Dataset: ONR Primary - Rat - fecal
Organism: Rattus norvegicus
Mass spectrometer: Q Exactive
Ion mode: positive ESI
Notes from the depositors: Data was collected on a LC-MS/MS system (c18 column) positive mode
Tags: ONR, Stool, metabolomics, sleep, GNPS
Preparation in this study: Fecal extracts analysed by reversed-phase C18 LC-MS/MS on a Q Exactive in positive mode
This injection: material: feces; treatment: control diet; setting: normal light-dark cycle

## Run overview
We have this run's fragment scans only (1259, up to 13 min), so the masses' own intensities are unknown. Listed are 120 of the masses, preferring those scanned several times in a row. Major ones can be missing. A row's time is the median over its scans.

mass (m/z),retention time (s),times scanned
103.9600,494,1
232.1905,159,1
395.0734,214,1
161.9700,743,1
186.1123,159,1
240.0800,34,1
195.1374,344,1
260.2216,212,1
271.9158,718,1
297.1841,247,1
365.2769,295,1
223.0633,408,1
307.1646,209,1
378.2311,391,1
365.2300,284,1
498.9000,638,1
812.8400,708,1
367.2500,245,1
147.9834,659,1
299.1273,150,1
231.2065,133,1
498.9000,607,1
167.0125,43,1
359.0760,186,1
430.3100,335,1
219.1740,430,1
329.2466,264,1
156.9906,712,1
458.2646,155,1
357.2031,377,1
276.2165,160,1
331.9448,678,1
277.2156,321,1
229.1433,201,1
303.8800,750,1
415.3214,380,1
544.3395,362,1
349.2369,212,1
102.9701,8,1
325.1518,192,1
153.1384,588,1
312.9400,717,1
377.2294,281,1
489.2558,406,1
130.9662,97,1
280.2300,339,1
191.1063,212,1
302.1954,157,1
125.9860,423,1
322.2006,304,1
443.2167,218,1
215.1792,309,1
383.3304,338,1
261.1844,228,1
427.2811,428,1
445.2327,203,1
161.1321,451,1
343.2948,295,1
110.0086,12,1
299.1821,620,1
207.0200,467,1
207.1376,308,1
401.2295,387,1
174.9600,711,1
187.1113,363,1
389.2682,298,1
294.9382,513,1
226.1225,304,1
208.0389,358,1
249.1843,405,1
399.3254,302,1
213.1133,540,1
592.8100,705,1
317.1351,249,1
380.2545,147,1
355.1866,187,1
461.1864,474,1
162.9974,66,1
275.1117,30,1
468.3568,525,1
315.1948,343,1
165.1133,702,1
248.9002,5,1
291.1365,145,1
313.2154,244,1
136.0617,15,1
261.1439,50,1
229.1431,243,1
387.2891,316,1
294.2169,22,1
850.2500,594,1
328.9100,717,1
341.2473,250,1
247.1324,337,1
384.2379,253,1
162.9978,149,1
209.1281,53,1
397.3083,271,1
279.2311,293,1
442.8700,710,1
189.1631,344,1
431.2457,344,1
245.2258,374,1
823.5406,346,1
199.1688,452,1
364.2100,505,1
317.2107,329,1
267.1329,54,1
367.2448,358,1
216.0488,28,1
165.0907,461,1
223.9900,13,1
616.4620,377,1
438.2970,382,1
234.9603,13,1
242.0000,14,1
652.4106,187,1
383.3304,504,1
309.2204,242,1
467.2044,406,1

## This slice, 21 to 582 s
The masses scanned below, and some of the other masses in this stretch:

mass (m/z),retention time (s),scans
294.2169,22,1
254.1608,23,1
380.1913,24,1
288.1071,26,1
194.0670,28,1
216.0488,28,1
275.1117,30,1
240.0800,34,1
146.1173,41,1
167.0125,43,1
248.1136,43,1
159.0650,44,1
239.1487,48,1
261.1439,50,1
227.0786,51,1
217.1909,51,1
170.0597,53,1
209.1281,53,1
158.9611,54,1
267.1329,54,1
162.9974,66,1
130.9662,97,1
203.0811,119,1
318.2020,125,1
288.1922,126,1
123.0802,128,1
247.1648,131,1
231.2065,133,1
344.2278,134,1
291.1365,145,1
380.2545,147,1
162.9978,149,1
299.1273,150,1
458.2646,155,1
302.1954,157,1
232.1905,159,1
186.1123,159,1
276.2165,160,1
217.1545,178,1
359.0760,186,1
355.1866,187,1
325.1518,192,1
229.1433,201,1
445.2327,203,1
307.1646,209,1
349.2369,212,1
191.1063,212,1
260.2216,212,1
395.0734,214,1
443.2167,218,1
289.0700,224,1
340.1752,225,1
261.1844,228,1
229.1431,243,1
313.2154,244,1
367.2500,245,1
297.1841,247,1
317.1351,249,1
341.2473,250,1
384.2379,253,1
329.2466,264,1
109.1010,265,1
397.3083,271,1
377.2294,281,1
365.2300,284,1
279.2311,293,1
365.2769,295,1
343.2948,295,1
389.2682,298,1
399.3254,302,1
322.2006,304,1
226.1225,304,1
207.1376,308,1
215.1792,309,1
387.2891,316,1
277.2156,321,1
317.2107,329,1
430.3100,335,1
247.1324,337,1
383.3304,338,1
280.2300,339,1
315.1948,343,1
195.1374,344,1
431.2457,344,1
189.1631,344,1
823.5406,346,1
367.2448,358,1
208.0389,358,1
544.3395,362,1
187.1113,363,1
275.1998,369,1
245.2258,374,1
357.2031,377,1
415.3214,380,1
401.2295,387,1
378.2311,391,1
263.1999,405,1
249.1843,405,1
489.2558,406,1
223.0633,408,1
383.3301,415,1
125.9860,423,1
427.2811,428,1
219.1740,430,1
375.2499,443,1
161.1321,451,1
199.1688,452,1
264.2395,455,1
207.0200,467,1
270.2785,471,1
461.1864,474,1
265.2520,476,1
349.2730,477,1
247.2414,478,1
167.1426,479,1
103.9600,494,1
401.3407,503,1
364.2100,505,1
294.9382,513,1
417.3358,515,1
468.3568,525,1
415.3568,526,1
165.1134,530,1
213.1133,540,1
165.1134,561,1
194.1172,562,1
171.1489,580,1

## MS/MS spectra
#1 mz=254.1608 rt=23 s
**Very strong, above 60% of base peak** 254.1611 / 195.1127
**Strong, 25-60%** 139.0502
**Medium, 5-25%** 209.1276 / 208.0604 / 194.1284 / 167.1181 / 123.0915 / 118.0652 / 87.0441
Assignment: Peaks explained: 195.1127 C10H15N2O2+, 194.1284 C10H16N3O+, 167.1181 C9H15N2O+, 139.0502 C6H7N2O2+, 123.0915 C7H11N2+, 87.0441 C4H7O2+. Best ion formula, uncertain: C11H20N5O2+.

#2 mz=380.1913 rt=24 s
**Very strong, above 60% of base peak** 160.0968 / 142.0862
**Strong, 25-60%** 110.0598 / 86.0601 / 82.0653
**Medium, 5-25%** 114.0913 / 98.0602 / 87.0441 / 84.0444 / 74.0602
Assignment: Assigned ions: 160.0968 C7H14NO3+, 142.0862 C7H12NO2+, 86.0601 C4H8NO+, 82.0653 C5H8N+. Ion formula C16H30NO9+; adduct and structure open. Likely class: Organooxygen compounds.

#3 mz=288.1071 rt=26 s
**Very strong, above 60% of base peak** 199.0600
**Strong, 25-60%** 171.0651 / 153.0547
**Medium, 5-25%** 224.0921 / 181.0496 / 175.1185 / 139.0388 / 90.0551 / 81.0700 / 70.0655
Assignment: Fragments: 199.0600 C9H11O5+, 171.0651 C8H11O4+. Likely formula C12H17NO7 ([M+H]+, ion C12H18NO7+). Likely class: Carboxylic acids and derivatives.

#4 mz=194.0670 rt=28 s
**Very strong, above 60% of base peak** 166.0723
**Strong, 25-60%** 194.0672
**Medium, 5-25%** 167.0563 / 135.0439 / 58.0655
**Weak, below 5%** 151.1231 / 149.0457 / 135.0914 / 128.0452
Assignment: Fragments: 167.0563 C6H7N4O2+, 166.0723 C6H8N5O+. Likely formula C7H7N5O2 ([M+H]+, ion C7H8N5O2+). Likely class: Imidazopyrimidines.
Candidates for C7H7N5O2 [M+H]+, with the chance of each: Cn1c(NC=O)nc2nc[nH]c2c1=O (in silico) 0.11 | N-(9-methyl-6-oxo-1H-purin-2-yl)formamide, Cn1cnc2c(=O)[nH]c(NC=O)nc21 0.06 | CN(C=O)c1nc2nc[nH]c2c(=O)[nH]1 (in silico) 0.05 | something else 0.78

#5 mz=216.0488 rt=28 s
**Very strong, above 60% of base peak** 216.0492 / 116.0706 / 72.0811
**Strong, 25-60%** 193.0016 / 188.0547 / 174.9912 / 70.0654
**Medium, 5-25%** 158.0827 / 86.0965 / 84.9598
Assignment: Elutes with scan 4, and the two masses fit one molecule, C7H7N5O2, as [M+H]+ there and [M+Na]+ here. That would make the ion C7H7N5NaO2+.

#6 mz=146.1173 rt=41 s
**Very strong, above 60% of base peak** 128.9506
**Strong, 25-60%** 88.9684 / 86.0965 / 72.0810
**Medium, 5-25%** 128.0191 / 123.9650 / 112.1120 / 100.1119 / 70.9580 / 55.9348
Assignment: Precursor loses CH2O2 to 100.1119, C2H4O2 to 86.0965. Fragment formulas: 100.1119 C6H14N+, 86.0965 C5H12N+, 72.0810 C4H10N+. Ion formula C7H16NO2+; adduct and structure open. Much of the strong signal is not assigned to this ion.

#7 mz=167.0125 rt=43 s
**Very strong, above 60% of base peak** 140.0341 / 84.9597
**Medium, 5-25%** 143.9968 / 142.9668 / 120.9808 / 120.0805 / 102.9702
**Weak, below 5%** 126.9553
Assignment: Likely calcium adduct ion: CaC5H7N2O2+.

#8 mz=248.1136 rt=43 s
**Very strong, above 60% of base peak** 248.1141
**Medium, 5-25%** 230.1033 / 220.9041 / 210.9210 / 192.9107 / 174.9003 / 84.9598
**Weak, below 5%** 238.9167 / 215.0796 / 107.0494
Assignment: Precursor loses H2O to 230.1033. Formula: undetermined. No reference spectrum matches.

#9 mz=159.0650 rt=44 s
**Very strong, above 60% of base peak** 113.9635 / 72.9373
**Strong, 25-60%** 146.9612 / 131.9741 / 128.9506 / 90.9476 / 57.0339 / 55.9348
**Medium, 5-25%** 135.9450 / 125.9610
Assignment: Best ion formula, uncertain: C7H11O4+. This spectrum alone may not be enough to confirm it. Much of the strong signal is not assigned to this ion.

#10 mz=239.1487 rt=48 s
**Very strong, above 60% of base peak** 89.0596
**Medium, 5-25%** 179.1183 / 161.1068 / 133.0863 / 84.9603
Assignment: [M+H]+ of C10H22O6; best candidate, uncertain: pentaethylene glycol, OCCOCCOCCOCCOCCO.
Candidates for C10H22O6 [M+H]+, with the chance of each: pentaethylene glycol, OCCOCCOCCOCCOCCO 0.65 | something else 0.35

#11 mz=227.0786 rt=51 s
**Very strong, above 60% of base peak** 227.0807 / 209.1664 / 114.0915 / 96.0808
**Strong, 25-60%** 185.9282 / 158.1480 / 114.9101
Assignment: Best ion formula, uncertain: C11H12N2NaO2+. This scan alone may not settle the call.

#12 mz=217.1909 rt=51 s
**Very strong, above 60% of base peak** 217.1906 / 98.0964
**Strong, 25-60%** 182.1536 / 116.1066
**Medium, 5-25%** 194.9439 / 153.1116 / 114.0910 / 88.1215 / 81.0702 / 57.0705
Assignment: Likely formula C11H24N2O2 ([M+H]+, ion C11H25N2O2+).

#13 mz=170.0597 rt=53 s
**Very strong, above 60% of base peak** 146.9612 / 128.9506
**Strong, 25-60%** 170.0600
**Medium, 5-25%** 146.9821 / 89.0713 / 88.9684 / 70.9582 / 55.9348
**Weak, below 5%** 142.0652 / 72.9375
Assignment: Ion formula C11H8NO+; adduct and structure open. May be an in-source fragment. Much of the strong signal is not assigned to this ion.

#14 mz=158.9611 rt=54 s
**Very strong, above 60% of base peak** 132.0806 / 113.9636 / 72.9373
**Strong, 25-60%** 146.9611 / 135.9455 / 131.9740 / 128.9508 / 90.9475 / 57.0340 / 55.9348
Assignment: Likely inorganic or metal-containing ion.

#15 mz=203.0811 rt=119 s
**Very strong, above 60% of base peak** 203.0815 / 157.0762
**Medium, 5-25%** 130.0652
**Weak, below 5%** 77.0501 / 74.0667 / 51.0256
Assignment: Fragments: 157.0762 C10H9N2+, 130.0652 C9H8N+. Likely formula C11H10N2O2 ([M+H]+, ion C11H11N2O2+).
Candidates for C11H10N2O2 [M+H]+, with the chance of each: 2-(4-pyrazol-1-ylphenyl)acetic acid, O=C(O)Cc1ccc(-n2cccn2)cc1 0.07 | 2-quinazolin-4-ylethyl formate, O=COCCc1ncnc2ccccc12 0.03 | something else 0.90

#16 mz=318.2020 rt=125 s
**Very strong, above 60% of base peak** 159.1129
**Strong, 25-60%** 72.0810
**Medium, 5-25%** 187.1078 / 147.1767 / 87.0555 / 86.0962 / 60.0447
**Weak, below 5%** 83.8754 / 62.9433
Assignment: Fragment formulas: 159.1129 C7H15N2O2+, 72.0810 C4H10N+. Likely formula C14H27N3O5 ([M+H]+, ion C14H28N3O5+). Likely class: Carboxylic acids and derivatives.
Candidates for C14H27N3O5 [M+H]+, with the chance of each: Ser-Val-Leu, CC(C)CC(NC(=O)C(NC(=O)C(N)CO)C(C)C)C(=O)O 0.15 | Ser-Val-Ile, CCC(C)C(NC(=O)C(NC(=O)C(N)CO)C(C)C)C(=O)O 0.12 | something else 0.73

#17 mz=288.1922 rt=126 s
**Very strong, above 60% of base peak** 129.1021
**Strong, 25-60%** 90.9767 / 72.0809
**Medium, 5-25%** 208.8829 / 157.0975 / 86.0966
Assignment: Fragment formulas: 157.0975 C7H13N2O2+, 129.1021 C6H13N2O+, 86.0966 C5H12N+, 72.0809 C4H10N+. Likely formula C13H25N3O4 ([M+H]+, ion C13H26N3O4+). Likely class: Carboxylic acids and derivatives.
Candidates for C13H25N3O4 [M+H]+, with the chance of each: Gly-Val-Leu, CC(C)CC(NC(=O)C(NC(=O)CN)C(C)C)C(=O)O 0.32 | Gly-Val-Ile, CCC(C)C(NC(=O)C(NC(=O)CN)C(C)C)C(=O)O 0.07 | something else 0.61

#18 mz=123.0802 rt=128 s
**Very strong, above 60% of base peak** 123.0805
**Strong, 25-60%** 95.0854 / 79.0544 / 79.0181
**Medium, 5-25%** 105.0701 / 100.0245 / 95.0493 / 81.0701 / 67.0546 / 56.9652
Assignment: Fragment formulas: 95.0854 C7H11+, 95.0493 C6H7O+, 81.0701 C6H9+, 79.0544 C6H7+, 79.0181 C5H3O+, 67.0546 C5H7+. Likely formula C8H10O ([M+H]+, ion C8H11O+).

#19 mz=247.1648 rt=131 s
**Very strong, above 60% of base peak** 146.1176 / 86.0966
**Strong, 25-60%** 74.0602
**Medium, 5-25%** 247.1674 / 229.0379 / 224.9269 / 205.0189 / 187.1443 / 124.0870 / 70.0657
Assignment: Assigned ions: 187.1443 C9H19N2O2+, 146.1176 C7H16NO2+, 86.0966 C5H12N+, 74.0602 C3H8NO+, 70.0657 C4H8N+. Likely formula C11H22N2O4 ([M+H]+, ion C11H23N2O4+). Likely class: Carboxylic acids and derivatives.
Candidates for C11H22N2O4 [M+H]+, with the chance of each: COC(=O)C(CC(C)C)NC(=O)C(N)C(C)O (in silico) 0.10 | CCC(C)C(NC(=O)C(N)C(C)O)C(=O)OC (in silico) 0.03 | something else 0.87

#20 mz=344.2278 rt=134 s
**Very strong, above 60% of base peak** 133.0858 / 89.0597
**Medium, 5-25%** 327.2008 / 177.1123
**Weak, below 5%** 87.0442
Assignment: Fragments: 327.2008 C14H31O8+, 177.1123 C8H17O4+, 133.0858 C6H13O3+, 89.0597 C4H9O2+. [M+NH4]+ of C14H30O8: heptaethylene glycol, OCCOCCOCCOCCOCCOCCOCCO. Likely class: Organooxygen compounds.
Candidates for C14H30O8 [M+NH4]+, with the chance of each: heptaethylene glycol, OCCOCCOCCOCCOCCOCCOCCO 0.96 | something else 0.04

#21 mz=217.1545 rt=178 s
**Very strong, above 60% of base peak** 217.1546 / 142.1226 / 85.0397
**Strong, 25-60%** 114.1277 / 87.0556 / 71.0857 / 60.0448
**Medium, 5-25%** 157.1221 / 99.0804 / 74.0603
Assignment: Precursor loses C2H5NO2 to 142.1226. Fragments: 142.1226 C8H16NO+, 85.0397 C3H5N2O+. Likely formula C10H20N2O3 ([M+H]+, ion C10H21N2O3+).

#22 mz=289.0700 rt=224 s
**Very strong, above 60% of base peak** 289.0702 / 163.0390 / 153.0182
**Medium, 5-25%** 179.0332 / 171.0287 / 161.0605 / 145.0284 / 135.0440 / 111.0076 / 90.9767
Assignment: Assigned ions: 179.0332 C9H7O4+, 163.0390 C9H7O3+, 161.0605 C10H9O2+, 153.0182 C7H5O4+. Likely Eriodictyol, O=C1CC(c2ccc(O)c(O)c2)Oc2cc(O)cc(O)c21 or a close isomer (C15H12O6, [M+H]+). Likely class: Linear 1,3-diarylpropanoids.
Candidates for C15H12O6 [M+H]+, with the chance of each: Eriodictyol, O=C1CC(c2ccc(O)c(O)c2)Oc2cc(O)cc(O)c21 0.47 | 2',3,4,4',6'-pentahydroxychalcone, O=C(C=Cc1ccc(O)c(O)c1)c1c(O)cc(O)cc1O 0.22 | something else 0.31

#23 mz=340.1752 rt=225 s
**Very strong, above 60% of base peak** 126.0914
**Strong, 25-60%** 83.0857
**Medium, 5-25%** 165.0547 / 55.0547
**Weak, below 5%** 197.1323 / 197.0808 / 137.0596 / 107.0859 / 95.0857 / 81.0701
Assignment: Fragment formulas: 165.0547 C9H9O3+, 126.0914 C7H12NO+, 83.0857 C6H11+, 55.0547 C4H7+. Best ion formula, uncertain: C17H26NO6+.

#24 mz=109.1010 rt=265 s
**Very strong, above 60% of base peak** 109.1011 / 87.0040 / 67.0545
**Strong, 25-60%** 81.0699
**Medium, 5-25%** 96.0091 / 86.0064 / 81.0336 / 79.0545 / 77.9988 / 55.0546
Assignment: Precursor loses C2H4 to 81.0699, C3H6 to 67.0545. Peaks explained: 81.0699 C6H9+, 79.0545 C6H7+, 67.0545 C5H7+, 55.0546 C4H7+. Ion formula C8H13+; adduct and structure open.

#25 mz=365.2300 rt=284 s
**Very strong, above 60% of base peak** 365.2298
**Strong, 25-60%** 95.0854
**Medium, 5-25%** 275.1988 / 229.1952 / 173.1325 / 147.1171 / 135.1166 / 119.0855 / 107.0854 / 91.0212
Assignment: Best ion formula, uncertain: C21H33O5+. This scan alone may not settle the call.

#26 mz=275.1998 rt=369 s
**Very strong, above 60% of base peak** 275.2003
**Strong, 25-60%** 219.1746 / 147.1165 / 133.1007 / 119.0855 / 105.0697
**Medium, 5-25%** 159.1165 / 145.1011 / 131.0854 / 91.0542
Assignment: Peaks explained: 219.1746 C15H23O+, 147.1165 C11H15+, 105.0697 C8H9+. Ion formula C18H27O2+; adduct and structure open. Likely class: Fatty Acyls.

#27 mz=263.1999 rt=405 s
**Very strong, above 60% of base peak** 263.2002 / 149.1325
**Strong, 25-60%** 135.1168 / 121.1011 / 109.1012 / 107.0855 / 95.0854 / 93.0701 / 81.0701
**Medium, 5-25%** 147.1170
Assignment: Ion formula C17H27O2+; adduct and structure open.

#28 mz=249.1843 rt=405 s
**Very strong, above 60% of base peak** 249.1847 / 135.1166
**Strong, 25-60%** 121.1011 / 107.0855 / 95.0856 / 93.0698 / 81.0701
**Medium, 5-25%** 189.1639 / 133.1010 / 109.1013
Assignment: Fragment formulas: 135.1166 C10H15+, 121.1011 C9H13+, 107.0855 C8H11+, 95.0856 C7H11+. Ion formula C16H25O2+; adduct and structure open.

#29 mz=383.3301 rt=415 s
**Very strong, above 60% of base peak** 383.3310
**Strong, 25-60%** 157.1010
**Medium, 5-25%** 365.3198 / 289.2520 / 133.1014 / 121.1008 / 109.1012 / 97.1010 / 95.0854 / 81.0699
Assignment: Peaks explained: 365.3198 C27H41+, 157.1010 C12H13+, 133.1014 C10H13+, 109.1012 C8H13+, 95.0854 C7H11+, 81.0699 C6H9+. Ion formula C27H43O+; adduct and structure open. Likely class: Steroids and steroid derivatives.

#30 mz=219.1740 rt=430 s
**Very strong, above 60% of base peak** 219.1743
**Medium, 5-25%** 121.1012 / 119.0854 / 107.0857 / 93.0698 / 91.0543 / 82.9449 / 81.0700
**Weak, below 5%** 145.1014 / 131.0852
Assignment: Fragment formulas: 121.1012 C9H13+, 119.0854 C9H11+, 107.0857 C8H11+, 93.0698 C7H9+, 91.0543 C7H7+, 81.0700 C6H9+. Ion formula C15H23O+; adduct and structure open.
Candidates for C15H22O [M+H]+, with the chance of each: Curlone, C=C1C=CC(C(C)CC(=O)C=C(C)C)CC1 0.18 | something else 0.82

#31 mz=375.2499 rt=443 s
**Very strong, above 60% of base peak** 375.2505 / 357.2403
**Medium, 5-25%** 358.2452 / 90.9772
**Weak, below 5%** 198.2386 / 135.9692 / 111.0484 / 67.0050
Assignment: Precursor loses H2O to 357.2403. Best ion formula, uncertain: C21H36NaO4+.
Candidates for C21H36O4 [M+Na]+, with the chance of each: CCCCCC(C)(O)C=CC1CCC(=O)C1CCCCCCC(=O)O 0.18 | something else 0.82

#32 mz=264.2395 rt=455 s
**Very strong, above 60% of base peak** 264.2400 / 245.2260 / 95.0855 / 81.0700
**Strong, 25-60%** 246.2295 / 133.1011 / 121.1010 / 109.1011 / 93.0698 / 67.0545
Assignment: Precursor loses H2O to 246.2295. Best ion formula, uncertain: C18H31O+. Likely class: Fatty Acyls. The selected precursor is its M+1 isotope peak.

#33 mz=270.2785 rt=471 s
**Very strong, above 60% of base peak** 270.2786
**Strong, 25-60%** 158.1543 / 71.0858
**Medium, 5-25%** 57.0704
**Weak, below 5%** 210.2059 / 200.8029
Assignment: Peaks explained: 158.1543 C9H20NO+, 71.0858 C5H11+, 57.0704 C4H9+. Likely formula C17H35NO ([M+H]+, ion C17H36NO+).
Candidates for C17H35NO [M+H]+, with the chance of each: N,N-bis(2-ethylhexyl)formamide, CCCCC(CC)CN(C=O)CC(CC)CCCC 0.28 | N,N-dioctylformamide, CCCCCCCCN(C=O)CCCCCCCC 0.06 | N-octylnonanamide, CCCCCCCCNC(=O)CCCCCCCC 0.04 | something else 0.62

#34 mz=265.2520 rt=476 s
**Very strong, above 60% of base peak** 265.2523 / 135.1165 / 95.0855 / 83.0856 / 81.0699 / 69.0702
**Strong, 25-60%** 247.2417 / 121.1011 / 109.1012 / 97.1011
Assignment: Assigned product ions: 95.0855 C7H11+, 69.0702 C5H9+. Ion formula C18H33O+; adduct and structure open. Likely class: Fatty Acyls.

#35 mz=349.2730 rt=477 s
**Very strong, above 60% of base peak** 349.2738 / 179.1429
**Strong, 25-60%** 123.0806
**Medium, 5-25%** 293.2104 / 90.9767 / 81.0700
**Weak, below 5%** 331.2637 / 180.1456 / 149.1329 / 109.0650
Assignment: Assigned product ions: 331.2637 C22H35O2+, 293.2104 C18H29O3+, 179.1429 C12H19O+, 149.1329 C11H17+, 123.0806 C8H11O+, 81.0700 C6H9+. Ion formula C22H37O3+; adduct and structure open.

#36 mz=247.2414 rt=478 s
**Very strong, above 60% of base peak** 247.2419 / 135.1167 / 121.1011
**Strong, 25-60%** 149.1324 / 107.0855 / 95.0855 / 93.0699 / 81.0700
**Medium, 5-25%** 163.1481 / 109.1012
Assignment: Fragments: 135.1167 C10H15+, 121.1011 C9H13+, 95.0855 C7H11+. Ion formula C18H31+; adduct and structure open.

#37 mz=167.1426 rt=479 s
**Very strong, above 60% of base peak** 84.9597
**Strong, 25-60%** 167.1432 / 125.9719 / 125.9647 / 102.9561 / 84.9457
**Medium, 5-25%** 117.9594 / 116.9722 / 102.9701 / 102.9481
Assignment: Ion formula C11H19O+; adduct and structure open. Much of the strong signal is not assigned to this ion.

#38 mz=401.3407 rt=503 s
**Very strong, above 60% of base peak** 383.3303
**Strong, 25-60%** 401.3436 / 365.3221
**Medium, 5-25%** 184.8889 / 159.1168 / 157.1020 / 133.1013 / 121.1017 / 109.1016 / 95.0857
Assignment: Fragments: 383.3303 C27H43O+, 133.1013 C10H13+. Ion formula C27H45O2+; adduct and structure open. Likely class: Steroids and steroid derivatives.

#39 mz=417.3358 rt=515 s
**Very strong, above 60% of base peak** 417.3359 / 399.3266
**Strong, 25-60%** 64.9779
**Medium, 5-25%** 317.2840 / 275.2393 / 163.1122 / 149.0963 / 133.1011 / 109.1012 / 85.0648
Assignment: Fragments: 399.3266 C27H43O2+, 317.2840 C22H37O+, 163.1122 C11H15O+, 133.1011 C10H13+, 109.1012 C8H13+, 85.0648 C5H9O+. Ion formula C27H45O3+; adduct and structure open.

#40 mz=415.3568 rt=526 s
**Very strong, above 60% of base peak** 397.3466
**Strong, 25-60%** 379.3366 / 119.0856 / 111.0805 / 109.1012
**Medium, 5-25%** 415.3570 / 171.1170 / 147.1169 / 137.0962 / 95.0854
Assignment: Peaks explained: 397.3466 C28H45O+, 379.3366 C28H43+. Likely formula C28H46O2 ([M+H]+, ion C28H47O2+). Likely class: Steroids and steroid derivatives.

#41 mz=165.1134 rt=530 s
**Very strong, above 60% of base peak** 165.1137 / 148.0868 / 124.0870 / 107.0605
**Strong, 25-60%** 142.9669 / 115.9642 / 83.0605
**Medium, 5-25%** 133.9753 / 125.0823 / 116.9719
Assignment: Assigned product ions: 148.0868 C8H10N3+, 124.0870 C6H10N3+, 107.0605 C6H7N2+, 83.0605 C4H7N2+. Ion formula C8H13N4+; adduct and structure open.

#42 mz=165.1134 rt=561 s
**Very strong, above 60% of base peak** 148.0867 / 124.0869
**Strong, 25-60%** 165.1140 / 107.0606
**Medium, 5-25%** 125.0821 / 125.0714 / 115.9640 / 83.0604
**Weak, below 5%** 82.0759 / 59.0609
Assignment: Fragments: 148.0867 C8H10N3+, 125.0821 C5H9N4+, 124.0869 C6H10N3+, 107.0606 C6H7N2+, 83.0604 C4H7N2+, 59.0609 C2H7N2+. Ion formula C8H13N4+; adduct and structure open.

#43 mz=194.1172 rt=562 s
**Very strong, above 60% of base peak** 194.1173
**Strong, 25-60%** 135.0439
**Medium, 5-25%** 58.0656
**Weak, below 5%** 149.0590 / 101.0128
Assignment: Assigned ions: 135.0439 C8H7O2+, 58.0656 C3H8N+. Likely formula C11H15NO2 ([M+H]+, ion C11H16NO2+).
Candidates for C11H15NO2 [M+H]+, with the chance of each: 1,3-Benzodioxolylbutanamine, CCC(N)Cc1ccc2c(c1)OCO2 0.12 | 3-[[ethyl(methyl)amino]methyl]benzoic acid, CCN(C)Cc1cccc(C(=O)O)c1 0.06 | something else 0.82

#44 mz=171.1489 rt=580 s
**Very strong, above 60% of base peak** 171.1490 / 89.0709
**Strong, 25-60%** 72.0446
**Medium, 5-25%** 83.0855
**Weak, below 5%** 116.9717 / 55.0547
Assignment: Peaks explained: 89.0709 C3H9N2O+, 83.0855 C6H11+, 72.0446 C3H6NO+. Likely formula C9H18N2O ([M+H]+, ion C9H19N2O+).
Candidates for C9H18N2O [M+H]+, with the chance of each: 3-Cyclohexyl-1,1-dimethylurea, CN(C)C(=O)NC1CCCCC1 0.28 | something else 0.72

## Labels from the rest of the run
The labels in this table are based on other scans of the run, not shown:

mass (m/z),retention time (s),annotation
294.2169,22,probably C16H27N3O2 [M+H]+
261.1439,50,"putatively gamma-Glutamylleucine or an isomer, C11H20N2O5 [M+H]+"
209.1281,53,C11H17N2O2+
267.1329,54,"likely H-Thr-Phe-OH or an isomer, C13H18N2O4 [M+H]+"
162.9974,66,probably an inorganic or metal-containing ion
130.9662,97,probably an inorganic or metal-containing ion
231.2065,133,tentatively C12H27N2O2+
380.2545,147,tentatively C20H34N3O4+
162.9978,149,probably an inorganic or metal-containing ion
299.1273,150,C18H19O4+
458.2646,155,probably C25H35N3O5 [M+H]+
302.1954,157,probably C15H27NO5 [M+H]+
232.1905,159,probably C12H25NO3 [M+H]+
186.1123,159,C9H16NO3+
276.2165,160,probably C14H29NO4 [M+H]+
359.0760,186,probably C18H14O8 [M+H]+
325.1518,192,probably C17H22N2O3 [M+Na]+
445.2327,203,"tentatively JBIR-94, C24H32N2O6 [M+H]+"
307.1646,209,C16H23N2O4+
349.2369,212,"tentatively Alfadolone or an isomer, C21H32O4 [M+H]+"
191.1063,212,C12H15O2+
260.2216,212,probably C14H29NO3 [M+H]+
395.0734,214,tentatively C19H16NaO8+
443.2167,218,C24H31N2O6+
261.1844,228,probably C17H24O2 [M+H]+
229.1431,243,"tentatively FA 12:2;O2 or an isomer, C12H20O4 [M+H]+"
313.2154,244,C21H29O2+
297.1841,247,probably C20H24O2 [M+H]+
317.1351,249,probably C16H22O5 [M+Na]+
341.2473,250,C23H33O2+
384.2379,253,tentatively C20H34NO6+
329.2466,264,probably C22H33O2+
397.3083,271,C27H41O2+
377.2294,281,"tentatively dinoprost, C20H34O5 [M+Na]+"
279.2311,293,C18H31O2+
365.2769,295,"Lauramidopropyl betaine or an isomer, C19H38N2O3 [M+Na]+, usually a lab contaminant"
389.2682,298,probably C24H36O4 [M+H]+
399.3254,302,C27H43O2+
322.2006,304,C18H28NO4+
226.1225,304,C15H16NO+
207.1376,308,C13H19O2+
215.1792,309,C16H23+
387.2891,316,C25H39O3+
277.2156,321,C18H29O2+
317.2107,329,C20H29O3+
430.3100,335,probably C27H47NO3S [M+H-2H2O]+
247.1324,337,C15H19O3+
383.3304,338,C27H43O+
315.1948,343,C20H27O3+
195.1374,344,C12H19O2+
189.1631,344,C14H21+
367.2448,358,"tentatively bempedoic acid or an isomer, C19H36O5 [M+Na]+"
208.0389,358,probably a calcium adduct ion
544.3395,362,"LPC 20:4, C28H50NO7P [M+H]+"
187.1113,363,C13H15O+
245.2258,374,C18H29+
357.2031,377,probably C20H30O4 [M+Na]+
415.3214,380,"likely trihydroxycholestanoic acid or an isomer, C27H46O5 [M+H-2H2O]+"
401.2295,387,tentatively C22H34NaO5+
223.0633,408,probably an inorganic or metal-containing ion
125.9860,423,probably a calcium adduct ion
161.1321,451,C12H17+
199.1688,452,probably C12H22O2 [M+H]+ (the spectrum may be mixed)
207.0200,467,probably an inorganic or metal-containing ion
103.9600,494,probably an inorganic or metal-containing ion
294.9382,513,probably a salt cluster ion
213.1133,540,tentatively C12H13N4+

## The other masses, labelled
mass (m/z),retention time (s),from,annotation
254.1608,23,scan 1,tentatively C11H20N5O2+
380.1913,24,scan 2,C16H30NO9+
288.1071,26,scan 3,probably C12H17NO7 [M+H]+
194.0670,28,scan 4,probably C7H7N5O2 [M+H]+
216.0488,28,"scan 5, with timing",probably [M+Na]+ of the molecule that gives 194.0670 (C7H7N5O2)
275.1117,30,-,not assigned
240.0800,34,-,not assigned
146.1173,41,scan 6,probably C7H16NO2+ (the spectrum may be mixed)
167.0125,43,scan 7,probably a calcium adduct ion
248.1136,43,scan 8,not assigned
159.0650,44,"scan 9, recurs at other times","tentatively C7H11O4+ (the spectrum may be mixed) (perhaps background, or a peak's tail)"
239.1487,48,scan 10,"tentatively pentaethylene glycol, C10H22O6 [M+H]+, usually a lab contaminant"
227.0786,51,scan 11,tentatively C11H12N2NaO2+
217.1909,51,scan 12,probably C11H24N2O2 [M+H]+
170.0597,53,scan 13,probably C11H8NO+ (the spectrum may be mixed)
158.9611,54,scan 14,probably an inorganic or metal-containing ion
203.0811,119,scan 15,probably C11H10N2O2 [M+H]+
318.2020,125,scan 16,probably C14H27N3O5 [M+H]+
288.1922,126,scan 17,probably C13H25N3O4 [M+H]+
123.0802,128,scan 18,probably C8H10O [M+H]+
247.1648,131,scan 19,probably C11H22N2O4 [M+H]+
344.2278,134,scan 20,"heptaethylene glycol, C14H30O8 [M+NH4]+, usually a lab contaminant"
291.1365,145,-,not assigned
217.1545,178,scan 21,probably C10H20N2O3 [M+H]+
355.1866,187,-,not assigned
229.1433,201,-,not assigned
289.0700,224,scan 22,"likely Eriodictyol or an isomer, C15H12O6 [M+H]+"
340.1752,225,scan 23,tentatively C17H26NO6+
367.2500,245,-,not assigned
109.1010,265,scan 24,probably C8H13+
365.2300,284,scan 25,tentatively C21H33O5+
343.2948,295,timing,"probably [M+H]+ of the molecule that gives 365.2769 (Lauramidopropyl betaine or an isomer), usually a lab contaminant"
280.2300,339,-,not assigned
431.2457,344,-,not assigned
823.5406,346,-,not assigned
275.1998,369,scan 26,C18H27O2+
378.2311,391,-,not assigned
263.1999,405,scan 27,C17H27O2+
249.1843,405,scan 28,C16H25O2+
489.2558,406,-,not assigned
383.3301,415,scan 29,C27H43O+
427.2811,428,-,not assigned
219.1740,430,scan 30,C15H23O+
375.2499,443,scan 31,tentatively C21H36NaO4+
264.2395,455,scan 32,perhaps an isotope peak of C18H31O+
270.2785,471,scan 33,probably C17H35NO [M+H]+
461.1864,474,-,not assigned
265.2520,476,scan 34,C18H33O+
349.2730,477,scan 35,C22H37O3+
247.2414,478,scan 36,C18H31+
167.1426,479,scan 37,probably C11H19O+ (the spectrum may be mixed)
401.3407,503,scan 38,C27H45O2+
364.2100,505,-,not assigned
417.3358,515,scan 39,C27H45O3+
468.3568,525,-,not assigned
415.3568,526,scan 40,probably C28H46O2 [M+H]+
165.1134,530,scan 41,C8H13N4+
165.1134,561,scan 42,C8H13N4+
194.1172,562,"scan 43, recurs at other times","probably C11H15NO2 [M+H]+ (perhaps background, or a peak's tail)"
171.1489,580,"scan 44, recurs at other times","probably C9H18N2O [M+H]+ (perhaps background, or a peak's tail)"

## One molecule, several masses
- At 28 s, 2 masses probably come from one molecule, C7H7N5O2: 194.0670 [M+H]+ and 216.0488 [M+Na]+.
- At 295 s, 2 masses probably come from one molecule, Lauramidopropyl betaine or an isomer (C19H38N2O3), usually a lab contaminant: 365.2769 [M+Na]+ and 343.2948 [M+H]+.